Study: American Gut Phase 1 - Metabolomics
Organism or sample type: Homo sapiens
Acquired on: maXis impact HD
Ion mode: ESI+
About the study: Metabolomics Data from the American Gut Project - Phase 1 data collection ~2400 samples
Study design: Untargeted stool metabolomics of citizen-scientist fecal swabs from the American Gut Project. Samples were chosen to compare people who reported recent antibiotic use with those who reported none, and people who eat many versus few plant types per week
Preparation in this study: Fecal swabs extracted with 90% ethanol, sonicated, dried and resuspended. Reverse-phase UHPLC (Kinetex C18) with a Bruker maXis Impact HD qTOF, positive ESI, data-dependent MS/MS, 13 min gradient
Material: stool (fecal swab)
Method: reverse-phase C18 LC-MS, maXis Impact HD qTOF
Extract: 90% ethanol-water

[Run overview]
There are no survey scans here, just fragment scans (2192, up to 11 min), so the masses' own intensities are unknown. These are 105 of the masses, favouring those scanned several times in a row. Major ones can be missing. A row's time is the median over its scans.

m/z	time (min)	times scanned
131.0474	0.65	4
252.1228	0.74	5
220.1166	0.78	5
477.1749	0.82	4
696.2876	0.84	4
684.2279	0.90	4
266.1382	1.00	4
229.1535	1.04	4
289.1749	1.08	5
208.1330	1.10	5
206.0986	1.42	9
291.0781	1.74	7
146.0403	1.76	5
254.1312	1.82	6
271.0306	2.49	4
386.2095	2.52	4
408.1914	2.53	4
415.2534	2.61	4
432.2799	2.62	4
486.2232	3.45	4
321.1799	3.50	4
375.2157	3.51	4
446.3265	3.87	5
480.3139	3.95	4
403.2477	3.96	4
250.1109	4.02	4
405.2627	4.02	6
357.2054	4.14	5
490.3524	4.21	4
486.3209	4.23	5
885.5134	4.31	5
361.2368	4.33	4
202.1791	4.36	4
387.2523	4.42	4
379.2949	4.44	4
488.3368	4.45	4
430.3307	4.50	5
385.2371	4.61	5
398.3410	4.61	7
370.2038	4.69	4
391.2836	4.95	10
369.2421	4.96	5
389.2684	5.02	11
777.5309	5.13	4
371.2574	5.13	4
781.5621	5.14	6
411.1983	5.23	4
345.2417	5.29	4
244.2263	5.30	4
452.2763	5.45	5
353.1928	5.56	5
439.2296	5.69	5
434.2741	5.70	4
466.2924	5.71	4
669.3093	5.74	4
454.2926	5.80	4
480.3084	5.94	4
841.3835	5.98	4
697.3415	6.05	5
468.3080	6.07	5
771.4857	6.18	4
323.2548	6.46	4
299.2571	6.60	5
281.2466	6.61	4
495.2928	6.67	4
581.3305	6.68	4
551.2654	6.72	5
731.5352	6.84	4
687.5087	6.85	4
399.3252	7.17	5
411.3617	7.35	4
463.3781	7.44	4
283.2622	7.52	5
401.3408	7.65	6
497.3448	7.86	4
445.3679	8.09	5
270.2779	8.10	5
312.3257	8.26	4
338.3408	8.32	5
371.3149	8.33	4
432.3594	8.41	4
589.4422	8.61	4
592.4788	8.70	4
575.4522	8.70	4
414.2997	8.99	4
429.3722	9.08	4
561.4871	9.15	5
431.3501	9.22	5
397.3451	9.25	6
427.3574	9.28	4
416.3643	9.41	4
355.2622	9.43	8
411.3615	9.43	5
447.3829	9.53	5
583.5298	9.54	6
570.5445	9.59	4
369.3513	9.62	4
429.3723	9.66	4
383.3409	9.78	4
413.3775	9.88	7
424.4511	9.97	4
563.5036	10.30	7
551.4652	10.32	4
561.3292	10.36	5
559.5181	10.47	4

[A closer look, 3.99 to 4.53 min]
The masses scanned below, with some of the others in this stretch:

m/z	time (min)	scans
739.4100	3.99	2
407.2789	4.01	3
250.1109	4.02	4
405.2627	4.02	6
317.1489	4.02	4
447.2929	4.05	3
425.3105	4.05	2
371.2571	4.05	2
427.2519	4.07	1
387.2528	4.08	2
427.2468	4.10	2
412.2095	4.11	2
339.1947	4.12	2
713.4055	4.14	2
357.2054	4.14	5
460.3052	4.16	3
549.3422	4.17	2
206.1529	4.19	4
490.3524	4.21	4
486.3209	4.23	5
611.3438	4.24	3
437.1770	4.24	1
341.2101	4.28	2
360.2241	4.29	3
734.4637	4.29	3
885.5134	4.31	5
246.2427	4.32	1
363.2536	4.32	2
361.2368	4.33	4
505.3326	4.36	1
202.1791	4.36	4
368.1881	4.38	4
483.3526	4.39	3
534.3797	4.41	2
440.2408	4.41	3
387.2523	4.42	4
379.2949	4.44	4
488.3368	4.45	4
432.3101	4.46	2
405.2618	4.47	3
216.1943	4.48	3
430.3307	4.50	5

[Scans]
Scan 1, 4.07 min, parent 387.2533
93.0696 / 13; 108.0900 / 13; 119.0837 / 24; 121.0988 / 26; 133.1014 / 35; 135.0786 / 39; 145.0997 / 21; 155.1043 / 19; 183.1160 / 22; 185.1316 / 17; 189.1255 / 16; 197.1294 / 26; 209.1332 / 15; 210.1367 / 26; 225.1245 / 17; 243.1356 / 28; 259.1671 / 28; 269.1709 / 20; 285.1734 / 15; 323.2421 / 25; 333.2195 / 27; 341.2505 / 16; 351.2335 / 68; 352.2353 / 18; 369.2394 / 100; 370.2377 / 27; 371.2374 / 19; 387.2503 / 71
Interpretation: Composition C24H35O4+; not identified further. Estimated probability 0.98. Likely class: Steroids and steroid derivatives.
Structure candidates, most likely first: 0.11 3,12-Dioxo-5beta-chol-14-en-24-oic Acid, CC(CCC(=O)O)C1CC=C2C3CCC4CC(=O)CCC4(C)C3CC(=O)C21C as [M+H]+ | 0.06 7beta-hydroxy-3,12-dioxo-5beta-cholan-24-oate, CC(CCC(=O)O)C1CCC2C3C(O)CC4CC(=O)CCC4(C)C3CC(=O)C12C as [M+H-H2O]+ | 0.03 CC(CCC(=O)O)C1CCC2C3C(O)CC4CC(O)CCC4(C)C3C(=O)C(O)C12C as [M+H-2H2O]+ | 0.80 other
Peak assignments: 93.0696 C7H9+ | 119.0837 C9H11+ | 133.1014 C10H13+ | 135.0786 C9H11O+ | 145.0997 C11H13+ | 155.1043 C9H15O2+ | 183.1160 C14H15+ | 185.1316 C14H17+ | 189.1255 C13H17O+ | 197.1294 C15H17+ | 225.1245 C16H17O+ | 243.1356 C16H19O2+ | 259.1671 C17H23O2+ | 269.1709 C15H25O4+ | 333.2195 C24H29O+ | 369.2394 C24H33O3+ | 387.2503 precursor

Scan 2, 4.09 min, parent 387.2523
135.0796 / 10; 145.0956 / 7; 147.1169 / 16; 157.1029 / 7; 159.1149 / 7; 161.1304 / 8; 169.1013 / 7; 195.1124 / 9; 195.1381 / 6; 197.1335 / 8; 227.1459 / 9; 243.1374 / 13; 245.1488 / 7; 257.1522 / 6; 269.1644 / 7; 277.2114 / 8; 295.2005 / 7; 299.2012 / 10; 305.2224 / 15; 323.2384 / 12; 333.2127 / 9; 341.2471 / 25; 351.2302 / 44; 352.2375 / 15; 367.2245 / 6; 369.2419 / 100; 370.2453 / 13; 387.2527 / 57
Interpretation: Composition C24H35O4+; not identified further. Estimated probability 0.99.
Peak assignments: 135.0796 C9H11O+ | 147.1169 C11H15+ | 159.1149 C12H15+ | 161.1304 C12H17+ | 243.1374 C16H19O2+ | 257.1522 C17H21O2+ | 305.2224 C23H29+ | 341.2471 C23H33O2+ | 351.2302 C24H31O2+ | 369.2419 C24H33O3+ | 387.2527 precursor

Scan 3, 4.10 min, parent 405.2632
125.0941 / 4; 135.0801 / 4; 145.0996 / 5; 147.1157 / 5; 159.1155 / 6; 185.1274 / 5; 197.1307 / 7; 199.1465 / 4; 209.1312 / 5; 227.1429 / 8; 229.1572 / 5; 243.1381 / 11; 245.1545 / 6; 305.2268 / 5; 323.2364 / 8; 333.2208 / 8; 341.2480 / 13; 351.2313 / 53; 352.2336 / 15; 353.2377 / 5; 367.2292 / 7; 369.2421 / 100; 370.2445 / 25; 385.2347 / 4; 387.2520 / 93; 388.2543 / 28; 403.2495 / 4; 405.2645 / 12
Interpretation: Formula C24H36O5, ion [M+H]+. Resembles 3a-7,12-diketo-cholanic-acid (CC(CCC(=O)O)C1CCC2C3C(=O)CC4CC(O)CCC4(C)C3CC(=O)C12C) but not peak for peak; possibly an isomer. Alternative with the same formula: CC(CCC(=O)O)C1CCC2C3C(=O)C(=O)C4CC(O)CCC4(C)C3CCC12C.
Peak assignments: 197.1307 C15H17+ | 199.1465 C15H19+ | 323.2364 C23H31O+ | 333.2208 C24H29O+ | 351.2313 C24H31O2+ | 369.2421 C24H33O3+ | 387.2520 C24H35O4+ | 405.2645 precursor

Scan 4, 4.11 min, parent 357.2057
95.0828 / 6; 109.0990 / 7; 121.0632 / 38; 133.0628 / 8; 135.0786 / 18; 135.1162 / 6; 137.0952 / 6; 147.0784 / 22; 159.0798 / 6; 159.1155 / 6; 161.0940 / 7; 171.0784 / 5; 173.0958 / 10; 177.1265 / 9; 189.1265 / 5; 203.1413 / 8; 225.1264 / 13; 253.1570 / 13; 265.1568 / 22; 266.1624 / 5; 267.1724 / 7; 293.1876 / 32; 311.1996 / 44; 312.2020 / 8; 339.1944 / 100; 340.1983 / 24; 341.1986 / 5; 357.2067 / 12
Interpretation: Composition C22H29O4+; not identified further. Estimated probability 1.00.
Peak assignments: 121.0632 C8H9O+ | 133.0628 C9H9O+ | 135.0786 C9H11O+ | 135.1162 C10H15+ | 137.0952 C9H13O+ | 147.0784 C10H11O+ | 159.0798 C11H11O+ | 159.1155 C12H15+ | 161.0940 C11H13O+ | 171.0784 C12H11O+ | 173.0958 C12H13O+ | 177.1265 C12H17O+ | 189.1265 C13H17O+ | 203.1413 C14H19O+ | 225.1264 C16H17O+ | 253.1570 C18H21O+ | 265.1568 C19H21O+ | 267.1724 C19H23O+ | 293.1876 C21H25O+ | 311.1996 C21H27O2+ | 339.1944 C22H27O3+ | 357.2067 precursor

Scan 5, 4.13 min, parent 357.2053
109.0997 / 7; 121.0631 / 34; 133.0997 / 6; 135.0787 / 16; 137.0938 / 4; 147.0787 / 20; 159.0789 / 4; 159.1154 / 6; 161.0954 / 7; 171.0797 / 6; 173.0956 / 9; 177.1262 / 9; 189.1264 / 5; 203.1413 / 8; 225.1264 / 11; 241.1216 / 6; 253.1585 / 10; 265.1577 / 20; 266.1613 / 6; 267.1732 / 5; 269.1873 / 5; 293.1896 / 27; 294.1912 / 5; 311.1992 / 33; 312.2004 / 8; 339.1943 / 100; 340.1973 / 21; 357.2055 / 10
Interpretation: Composition C22H29O4+; not identified further. Estimated probability 1.00.
Peak assignments: 109.0997 C8H13+ | 121.0631 C8H9O+ | 133.0997 C10H13+ | 135.0787 C9H11O+ | 147.0787 C10H11O+ | 159.1154 C12H15+ | 161.0954 C11H13O+ | 171.0797 C12H11O+ | 173.0956 C12H13O+ | 177.1262 C12H17O+ | 189.1264 C13H17O+ | 203.1413 C14H19O+ | 225.1264 C16H17O+ | 241.1216 C16H17O2+ | 253.1585 C18H21O+ | 265.1577 C19H21O+ | 267.1732 C19H23O+ | 269.1873 C19H25O+ | 293.1896 C21H25O+ | 311.1992 C21H27O2+ | 339.1943 C22H27O3+ | 357.2055 precursor

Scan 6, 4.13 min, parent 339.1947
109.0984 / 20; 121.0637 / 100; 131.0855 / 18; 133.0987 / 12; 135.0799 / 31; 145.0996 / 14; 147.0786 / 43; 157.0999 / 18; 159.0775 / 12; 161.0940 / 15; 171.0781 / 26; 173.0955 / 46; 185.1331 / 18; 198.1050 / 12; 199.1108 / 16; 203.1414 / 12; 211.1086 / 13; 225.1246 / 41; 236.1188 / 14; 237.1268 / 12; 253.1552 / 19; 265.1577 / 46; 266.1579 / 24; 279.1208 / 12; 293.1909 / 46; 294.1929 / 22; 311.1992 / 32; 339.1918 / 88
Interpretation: Composition C22H27O3+; not identified further. Estimated probability 1.00. Likely class: Steroids and steroid derivatives.
Peak assignments: 121.0637 C8H9O+ | 131.0855 C10H11+ | 135.0799 C9H11O+ | 145.0996 C11H13+ | 147.0786 C10H11O+ | 157.0999 C12H13+ | 161.0940 C11H13O+ | 171.0781 C12H11O+ | 173.0955 C12H13O+ | 199.1108 C14H15O+ | 203.1414 C14H19O+ | 211.1086 C15H15O+ | 225.1246 C16H17O+ | 237.1268 C17H17O+ | 253.1552 C18H21O+ | 265.1577 C19H21O+ | 311.1992 C21H27O2+ | 339.1918 precursor

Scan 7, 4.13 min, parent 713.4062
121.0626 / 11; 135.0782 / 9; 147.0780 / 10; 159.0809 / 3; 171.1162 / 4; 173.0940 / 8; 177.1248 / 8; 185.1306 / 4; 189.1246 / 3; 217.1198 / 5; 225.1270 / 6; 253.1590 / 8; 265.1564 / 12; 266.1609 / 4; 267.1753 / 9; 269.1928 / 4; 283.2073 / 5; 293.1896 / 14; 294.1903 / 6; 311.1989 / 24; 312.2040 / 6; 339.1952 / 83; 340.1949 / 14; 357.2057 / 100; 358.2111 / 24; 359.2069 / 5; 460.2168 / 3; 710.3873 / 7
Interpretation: Composition C44H57O8+; not identified further. Estimated probability 0.94.
Peak assignments: 121.0626 C8H9O+ | 135.0782 C9H11O+ | 147.0780 C10H11O+ | 171.1162 C13H15+ | 173.0940 C12H13O+ | 177.1248 C12H17O+ | 217.1198 C14H17O2+ | 225.1270 C16H17O+ | 265.1564 C19H21O+ | 293.1896 C21H25O+ | 311.1989 C21H27O2+ | 339.1952 C22H27O3+ | 357.2057 C22H29O4+

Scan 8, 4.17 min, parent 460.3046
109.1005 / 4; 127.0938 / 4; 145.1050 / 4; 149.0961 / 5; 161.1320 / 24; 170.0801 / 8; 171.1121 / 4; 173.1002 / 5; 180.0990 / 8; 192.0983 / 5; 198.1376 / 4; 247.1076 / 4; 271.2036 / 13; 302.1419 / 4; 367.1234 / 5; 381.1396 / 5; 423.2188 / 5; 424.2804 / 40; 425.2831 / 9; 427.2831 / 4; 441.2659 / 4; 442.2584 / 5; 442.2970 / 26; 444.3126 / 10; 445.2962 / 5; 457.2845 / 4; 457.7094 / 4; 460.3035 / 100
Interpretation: Composition C27H42NO5+; not identified further. Estimated probability 0.94.
Peak assignments: 109.1005 C8H13+ | 149.0961 C10H13O+ | 161.1320 C12H17+ | 170.0801 C8H12NO3+ | 271.2036 C19H27O+ | 424.2804 C27H38NO3+ | 460.3035 precursor

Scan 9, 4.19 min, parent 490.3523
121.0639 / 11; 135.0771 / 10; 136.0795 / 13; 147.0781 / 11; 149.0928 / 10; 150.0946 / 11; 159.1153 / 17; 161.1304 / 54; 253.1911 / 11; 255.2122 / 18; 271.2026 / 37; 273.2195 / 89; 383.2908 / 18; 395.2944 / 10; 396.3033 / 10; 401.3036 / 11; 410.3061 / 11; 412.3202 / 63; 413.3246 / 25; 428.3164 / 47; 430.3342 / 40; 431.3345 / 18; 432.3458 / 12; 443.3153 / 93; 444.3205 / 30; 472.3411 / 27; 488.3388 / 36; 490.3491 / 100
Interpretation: Likely formula C29H47NO5 ([M+H]+, ion C29H48NO5+). Estimated probability 0.92.
Peak assignments: 121.0639 C8H9O+ | 147.0781 C10H11O+ | 159.1153 C12H15+ | 161.1304 C12H17+ | 253.1911 C19H25+ | 271.2026 C19H27O+ | 273.2195 C19H29O+ | 383.2908 C26H39O2+ | 395.2944 C27H39O2+ | 401.3036 C26H41O3+ | 412.3202 C27H42NO2+ | 432.3458 C27H46NO3+ | 443.3153 C28H43O4+ | 472.3411 C29H46NO4+ | 490.3491 precursor

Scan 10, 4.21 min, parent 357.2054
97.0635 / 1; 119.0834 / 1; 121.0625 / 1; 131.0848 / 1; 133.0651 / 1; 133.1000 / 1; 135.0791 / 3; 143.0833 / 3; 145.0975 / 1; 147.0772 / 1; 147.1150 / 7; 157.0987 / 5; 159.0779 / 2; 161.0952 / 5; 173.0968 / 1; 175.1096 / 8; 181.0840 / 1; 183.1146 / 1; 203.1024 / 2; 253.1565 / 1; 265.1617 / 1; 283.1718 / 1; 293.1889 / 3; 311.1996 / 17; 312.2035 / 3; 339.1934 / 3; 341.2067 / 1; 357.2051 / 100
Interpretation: Composition C22H29O4+; not identified further. Estimated probability 0.99.
Peak assignments: 97.0635 C6H9O+ | 119.0834 C9H11+ | 131.0848 C10H11+ | 133.1000 C10H13+ | 135.0791 C9H11O+ | 143.0833 C11H11+ | 147.1150 C11H15+ | 157.0987 C12H13+ | 161.0952 C11H13O+ | 175.1096 C12H15O+ | 181.0840 C10H13O3+ | 183.1146 C14H15+ | 253.1565 C18H21O+ | 293.1889 C21H25O+ | 311.1996 C21H27O2+ | 339.1934 C22H27O3+ | 357.2051 precursor

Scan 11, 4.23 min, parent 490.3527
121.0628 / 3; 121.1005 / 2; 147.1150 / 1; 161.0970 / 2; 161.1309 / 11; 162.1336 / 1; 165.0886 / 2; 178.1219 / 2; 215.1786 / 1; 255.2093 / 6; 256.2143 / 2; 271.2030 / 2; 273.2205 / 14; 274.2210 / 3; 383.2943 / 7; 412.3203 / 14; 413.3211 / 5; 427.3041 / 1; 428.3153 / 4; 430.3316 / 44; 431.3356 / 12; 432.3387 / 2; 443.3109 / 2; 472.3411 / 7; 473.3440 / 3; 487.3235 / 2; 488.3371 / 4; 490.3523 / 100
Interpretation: Composition C29H48NO5+; not identified further. Estimated probability 1.00. Likely class: Steroids and steroid derivatives.
Peak assignments: 121.0628 C8H9O+ | 161.1309 C12H17+ | 165.0886 C10H13O2+ | 178.1219 C11H16NO+ | 255.2093 C19H27+ | 271.2030 C19H27O+ | 273.2205 C19H29O+ | 383.2943 C26H39O2+ | 412.3203 C27H42NO2+ | 428.3153 C27H42NO3+ | 430.3316 C27H44NO3+ | 443.3109 C28H43O4+ | 472.3411 C29H46NO4+ | 490.3523 precursor

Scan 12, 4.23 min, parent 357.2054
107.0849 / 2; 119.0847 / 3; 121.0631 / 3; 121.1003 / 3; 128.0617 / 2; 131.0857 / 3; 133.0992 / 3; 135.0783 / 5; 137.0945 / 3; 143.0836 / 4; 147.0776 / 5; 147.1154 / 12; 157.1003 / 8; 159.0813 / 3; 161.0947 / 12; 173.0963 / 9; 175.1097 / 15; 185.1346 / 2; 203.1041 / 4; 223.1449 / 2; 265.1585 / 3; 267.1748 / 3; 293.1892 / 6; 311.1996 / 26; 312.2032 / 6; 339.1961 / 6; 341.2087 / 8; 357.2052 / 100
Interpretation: Composition C22H29O4+; not identified further. Estimated probability 0.99.
Peak assignments: 107.0849 C8H11+ | 119.0847 C9H11+ | 121.0631 C8H9O+ | 121.1003 C9H13+ | 131.0857 C10H11+ | 133.0992 C10H13+ | 135.0783 C9H11O+ | 137.0945 C9H13O+ | 143.0836 C11H11+ | 147.1154 C11H15+ | 157.1003 C12H13+ | 161.0947 C11H13O+ | 175.1097 C12H15O+ | 203.1041 C13H15O2+ | 223.1449 C17H19+ | 265.1585 C19H21O+ | 293.1892 C21H25O+ | 311.1996 C21H27O2+ | 357.2052 precursor

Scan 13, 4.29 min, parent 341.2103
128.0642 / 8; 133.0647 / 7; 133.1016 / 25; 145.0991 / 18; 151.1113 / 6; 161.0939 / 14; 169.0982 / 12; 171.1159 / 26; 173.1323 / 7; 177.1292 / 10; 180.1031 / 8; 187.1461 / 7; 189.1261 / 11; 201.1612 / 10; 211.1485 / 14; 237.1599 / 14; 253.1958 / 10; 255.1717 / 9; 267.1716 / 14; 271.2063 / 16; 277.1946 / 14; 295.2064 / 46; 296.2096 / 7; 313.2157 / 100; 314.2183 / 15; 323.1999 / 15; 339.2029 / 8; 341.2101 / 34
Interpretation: Composition C22H29O3+; not identified further. Estimated probability 0.97.
Structure candidates for C22H30O4 [M+H-H2O]+, most likely first: 0.08 CC(=O)C1(OC=O)CCC2C3CCC4=CC(=O)CCC4(C)C3CCC21C | 0.03 CC(=O)C1(C(=O)O)CCC2C3CCC4=CC(=O)CCC4(C)C3CCC21C | 0.89 other
Peak assignments: 133.0647 C9H9O+ | 145.0991 C11H13+ | 151.1113 C10H15O+ | 161.0939 C11H13O+ | 171.1159 C13H15+ | 173.1323 C13H17+ | 187.1461 C14H19+ | 189.1261 C13H17O+ | 201.1612 C15H21+ | 255.1717 C18H23O+ | 267.1716 C19H23O+ | 277.1946 C21H25+ | 313.2157 C21H29O2+ | 323.1999 C22H27O2+

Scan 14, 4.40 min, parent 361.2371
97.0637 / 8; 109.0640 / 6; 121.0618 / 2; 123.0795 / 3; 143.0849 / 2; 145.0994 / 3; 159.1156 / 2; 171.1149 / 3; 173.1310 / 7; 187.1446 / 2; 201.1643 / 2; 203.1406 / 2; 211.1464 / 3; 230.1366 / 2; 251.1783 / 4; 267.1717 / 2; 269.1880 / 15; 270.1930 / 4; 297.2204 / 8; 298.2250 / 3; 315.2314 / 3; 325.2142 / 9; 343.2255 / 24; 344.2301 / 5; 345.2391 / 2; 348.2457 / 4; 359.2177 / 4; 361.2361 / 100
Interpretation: Composition C22H33O4+; not identified further. Estimated probability 1.00.
Peak assignments: 97.0637 C6H9O+ | 109.0640 C7H9O+ | 123.0795 C8H11O+ | 143.0849 C11H11+ | 145.0994 C11H13+ | 159.1156 C12H15+ | 171.1149 C13H15+ | 173.1310 C13H17+ | 203.1406 C14H19O+ | 211.1464 C16H19+ | 251.1783 C19H23+ | 267.1717 C19H23O+ | 269.1880 C19H25O+ | 297.2204 C21H29O+ | 315.2314 C21H31O2+ | 325.2142 C22H29O2+ | 343.2255 C22H31O3+ | 361.2361 precursor

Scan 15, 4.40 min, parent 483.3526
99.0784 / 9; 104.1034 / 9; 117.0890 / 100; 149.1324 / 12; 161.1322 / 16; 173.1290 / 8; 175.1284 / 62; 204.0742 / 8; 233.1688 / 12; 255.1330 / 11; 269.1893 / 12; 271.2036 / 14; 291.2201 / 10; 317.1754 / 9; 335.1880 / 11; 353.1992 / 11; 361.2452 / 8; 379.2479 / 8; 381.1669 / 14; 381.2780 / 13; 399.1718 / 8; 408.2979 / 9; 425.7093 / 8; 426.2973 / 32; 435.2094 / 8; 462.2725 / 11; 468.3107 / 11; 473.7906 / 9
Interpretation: Tentatively PPG (8), CC(O)COC(C)COC(C)COC(C)COC(C)COC(C)COC(C)COC(C)CO (C24H50O9, [M+H]+).

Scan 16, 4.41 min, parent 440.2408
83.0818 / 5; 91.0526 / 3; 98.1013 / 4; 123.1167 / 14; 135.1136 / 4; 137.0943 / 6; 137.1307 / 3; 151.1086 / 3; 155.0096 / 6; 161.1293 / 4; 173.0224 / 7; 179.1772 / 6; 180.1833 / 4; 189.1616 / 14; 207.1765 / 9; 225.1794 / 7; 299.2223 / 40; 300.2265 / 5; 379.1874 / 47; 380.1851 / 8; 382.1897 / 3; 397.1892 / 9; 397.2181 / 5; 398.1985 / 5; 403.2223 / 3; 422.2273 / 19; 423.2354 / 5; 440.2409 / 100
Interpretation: A weak lead: PE 14:0, C19H38NO8P, [M+H]+. Estimated probability 0.63.
Peak assignments: 91.0526 C7H7+ | 123.1167 C9H15+ | 137.0943 C9H13O+ | 137.1307 C10H17+ | 155.0096 C3H8O5P+ | 179.1772 C13H23+ | 189.1616 C14H21+ | 379.1874 C17H32O7P+ | 422.2273 C19H37NO7P+ | 440.2409 precursor

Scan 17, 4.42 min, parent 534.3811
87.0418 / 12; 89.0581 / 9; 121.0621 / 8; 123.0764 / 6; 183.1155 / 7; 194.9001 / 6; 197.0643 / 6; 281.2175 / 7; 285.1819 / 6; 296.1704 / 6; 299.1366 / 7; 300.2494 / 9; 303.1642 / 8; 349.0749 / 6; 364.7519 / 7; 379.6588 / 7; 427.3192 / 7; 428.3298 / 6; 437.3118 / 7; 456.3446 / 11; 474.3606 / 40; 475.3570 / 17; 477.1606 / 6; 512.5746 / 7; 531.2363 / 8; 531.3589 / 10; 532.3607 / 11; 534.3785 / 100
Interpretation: Best ion formula, uncertain: C31H52NO6+. A better scan would help confirm this.

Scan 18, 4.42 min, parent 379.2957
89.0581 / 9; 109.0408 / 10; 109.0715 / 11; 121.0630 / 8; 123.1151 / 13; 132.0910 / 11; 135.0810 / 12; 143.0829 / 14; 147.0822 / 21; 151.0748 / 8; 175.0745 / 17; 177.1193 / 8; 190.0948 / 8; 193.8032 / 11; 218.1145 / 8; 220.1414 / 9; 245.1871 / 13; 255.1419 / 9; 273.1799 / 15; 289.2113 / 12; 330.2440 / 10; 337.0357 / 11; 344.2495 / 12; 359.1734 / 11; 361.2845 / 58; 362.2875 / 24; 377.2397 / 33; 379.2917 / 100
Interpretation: Best ion formula, uncertain: C22H39N2O3+. A better scan would help confirm this.

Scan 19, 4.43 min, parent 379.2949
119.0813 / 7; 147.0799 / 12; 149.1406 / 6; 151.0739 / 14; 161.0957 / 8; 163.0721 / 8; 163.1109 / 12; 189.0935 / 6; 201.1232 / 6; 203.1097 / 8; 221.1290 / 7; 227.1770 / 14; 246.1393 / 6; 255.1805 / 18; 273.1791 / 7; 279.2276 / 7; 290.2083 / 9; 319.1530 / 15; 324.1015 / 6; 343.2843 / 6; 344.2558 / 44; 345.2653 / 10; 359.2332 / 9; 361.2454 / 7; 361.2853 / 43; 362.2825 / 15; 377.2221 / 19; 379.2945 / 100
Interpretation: Best ion formula, uncertain: C22H39N2O3+.

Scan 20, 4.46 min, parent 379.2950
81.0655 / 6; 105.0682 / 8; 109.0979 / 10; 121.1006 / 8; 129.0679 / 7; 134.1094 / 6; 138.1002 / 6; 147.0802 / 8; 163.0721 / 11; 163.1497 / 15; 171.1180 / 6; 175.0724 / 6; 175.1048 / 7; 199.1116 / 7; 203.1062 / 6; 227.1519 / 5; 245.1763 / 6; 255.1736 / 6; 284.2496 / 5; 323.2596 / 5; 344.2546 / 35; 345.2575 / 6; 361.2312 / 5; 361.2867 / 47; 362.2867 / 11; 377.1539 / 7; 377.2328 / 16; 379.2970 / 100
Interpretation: Losses from the precursor: H2O + NH3 to 344.2546. Low-mass fragments fit 121.1006 C9H13+.

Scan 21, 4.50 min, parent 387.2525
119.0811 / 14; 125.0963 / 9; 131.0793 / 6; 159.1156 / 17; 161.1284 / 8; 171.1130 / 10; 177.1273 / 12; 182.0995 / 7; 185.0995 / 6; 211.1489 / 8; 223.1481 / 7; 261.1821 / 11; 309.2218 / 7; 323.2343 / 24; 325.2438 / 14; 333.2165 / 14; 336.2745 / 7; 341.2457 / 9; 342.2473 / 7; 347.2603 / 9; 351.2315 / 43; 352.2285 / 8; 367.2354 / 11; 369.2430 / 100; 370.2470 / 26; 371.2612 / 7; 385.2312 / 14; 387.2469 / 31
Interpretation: Likely formula C24H34O4 ([M+H]+, ion C24H35O4+).

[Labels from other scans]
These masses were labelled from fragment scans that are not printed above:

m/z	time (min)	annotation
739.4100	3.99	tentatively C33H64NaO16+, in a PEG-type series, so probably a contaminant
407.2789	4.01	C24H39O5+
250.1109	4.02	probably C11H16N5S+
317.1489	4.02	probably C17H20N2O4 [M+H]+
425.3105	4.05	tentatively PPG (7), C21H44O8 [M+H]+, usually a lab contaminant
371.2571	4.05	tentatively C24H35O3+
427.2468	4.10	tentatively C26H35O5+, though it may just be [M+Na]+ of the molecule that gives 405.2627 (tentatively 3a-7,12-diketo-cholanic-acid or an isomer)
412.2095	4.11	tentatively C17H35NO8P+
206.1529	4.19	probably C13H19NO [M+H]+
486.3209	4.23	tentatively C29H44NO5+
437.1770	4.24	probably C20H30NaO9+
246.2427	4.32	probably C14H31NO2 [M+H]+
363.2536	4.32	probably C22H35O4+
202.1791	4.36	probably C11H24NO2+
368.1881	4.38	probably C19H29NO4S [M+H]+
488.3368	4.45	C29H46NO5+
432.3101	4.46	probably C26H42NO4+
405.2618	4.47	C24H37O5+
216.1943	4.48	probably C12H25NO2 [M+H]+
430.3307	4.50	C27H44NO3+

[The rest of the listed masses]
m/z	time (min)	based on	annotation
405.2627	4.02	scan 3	tentatively 3a-7,12-diketo-cholanic-acid or an isomer, C24H36O5 [M+H]+
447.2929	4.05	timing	probably [M+Na]+ of the molecule that gives 425.3105 (tentatively PPG (7)), usually a lab contaminant
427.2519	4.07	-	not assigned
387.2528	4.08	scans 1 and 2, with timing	probably [M+H-H2O]+ of the molecule that gives 405.2627 (tentatively 3a-7,12-diketo-cholanic-acid or an isomer)
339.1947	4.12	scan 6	C22H27O3+
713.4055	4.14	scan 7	C44H57O8+
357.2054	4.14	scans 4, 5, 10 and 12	C22H29O4+
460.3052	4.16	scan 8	C27H42NO5+
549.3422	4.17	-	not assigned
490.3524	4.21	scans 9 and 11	probably C29H47NO5 [M+H]+
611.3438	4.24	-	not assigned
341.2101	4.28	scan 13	C22H29O3+
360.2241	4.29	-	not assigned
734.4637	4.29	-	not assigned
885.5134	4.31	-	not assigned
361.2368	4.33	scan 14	C22H33O4+
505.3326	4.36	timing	probably [M+Na]+ of the molecule that gives 483.3526 (tentatively PPG (8)), usually a lab contaminant
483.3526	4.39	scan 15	tentatively PPG (8), C24H50O9 [M+H]+, usually a lab contaminant
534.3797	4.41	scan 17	tentatively C31H52NO6+
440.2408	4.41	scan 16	tentatively PE 14:0, C19H38NO8P [M+H]+
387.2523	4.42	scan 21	probably C24H34O4 [M+H]+
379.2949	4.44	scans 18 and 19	tentatively C22H39N2O3+

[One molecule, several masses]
- At 4.02 min, 2 masses probably come from one molecule, tentatively 3a-7,12-diketo-cholanic-acid or an isomer (C24H36O5): 405.2627 [M+H]+ and 387.2528 [M+H-H2O]+.
- At 4.05 min, 2 masses probably come from one molecule, tentatively PPG (7) (C21H44O8), usually a lab contaminant: 425.3105 [M+H]+ and 447.2929 [M+Na]+.
- At 4.39 min, 2 masses probably come from one molecule, tentatively PPG (8) (C24H50O9), usually a lab contaminant: 483.3526 [M+H]+ and 505.3326 [M+Na]+.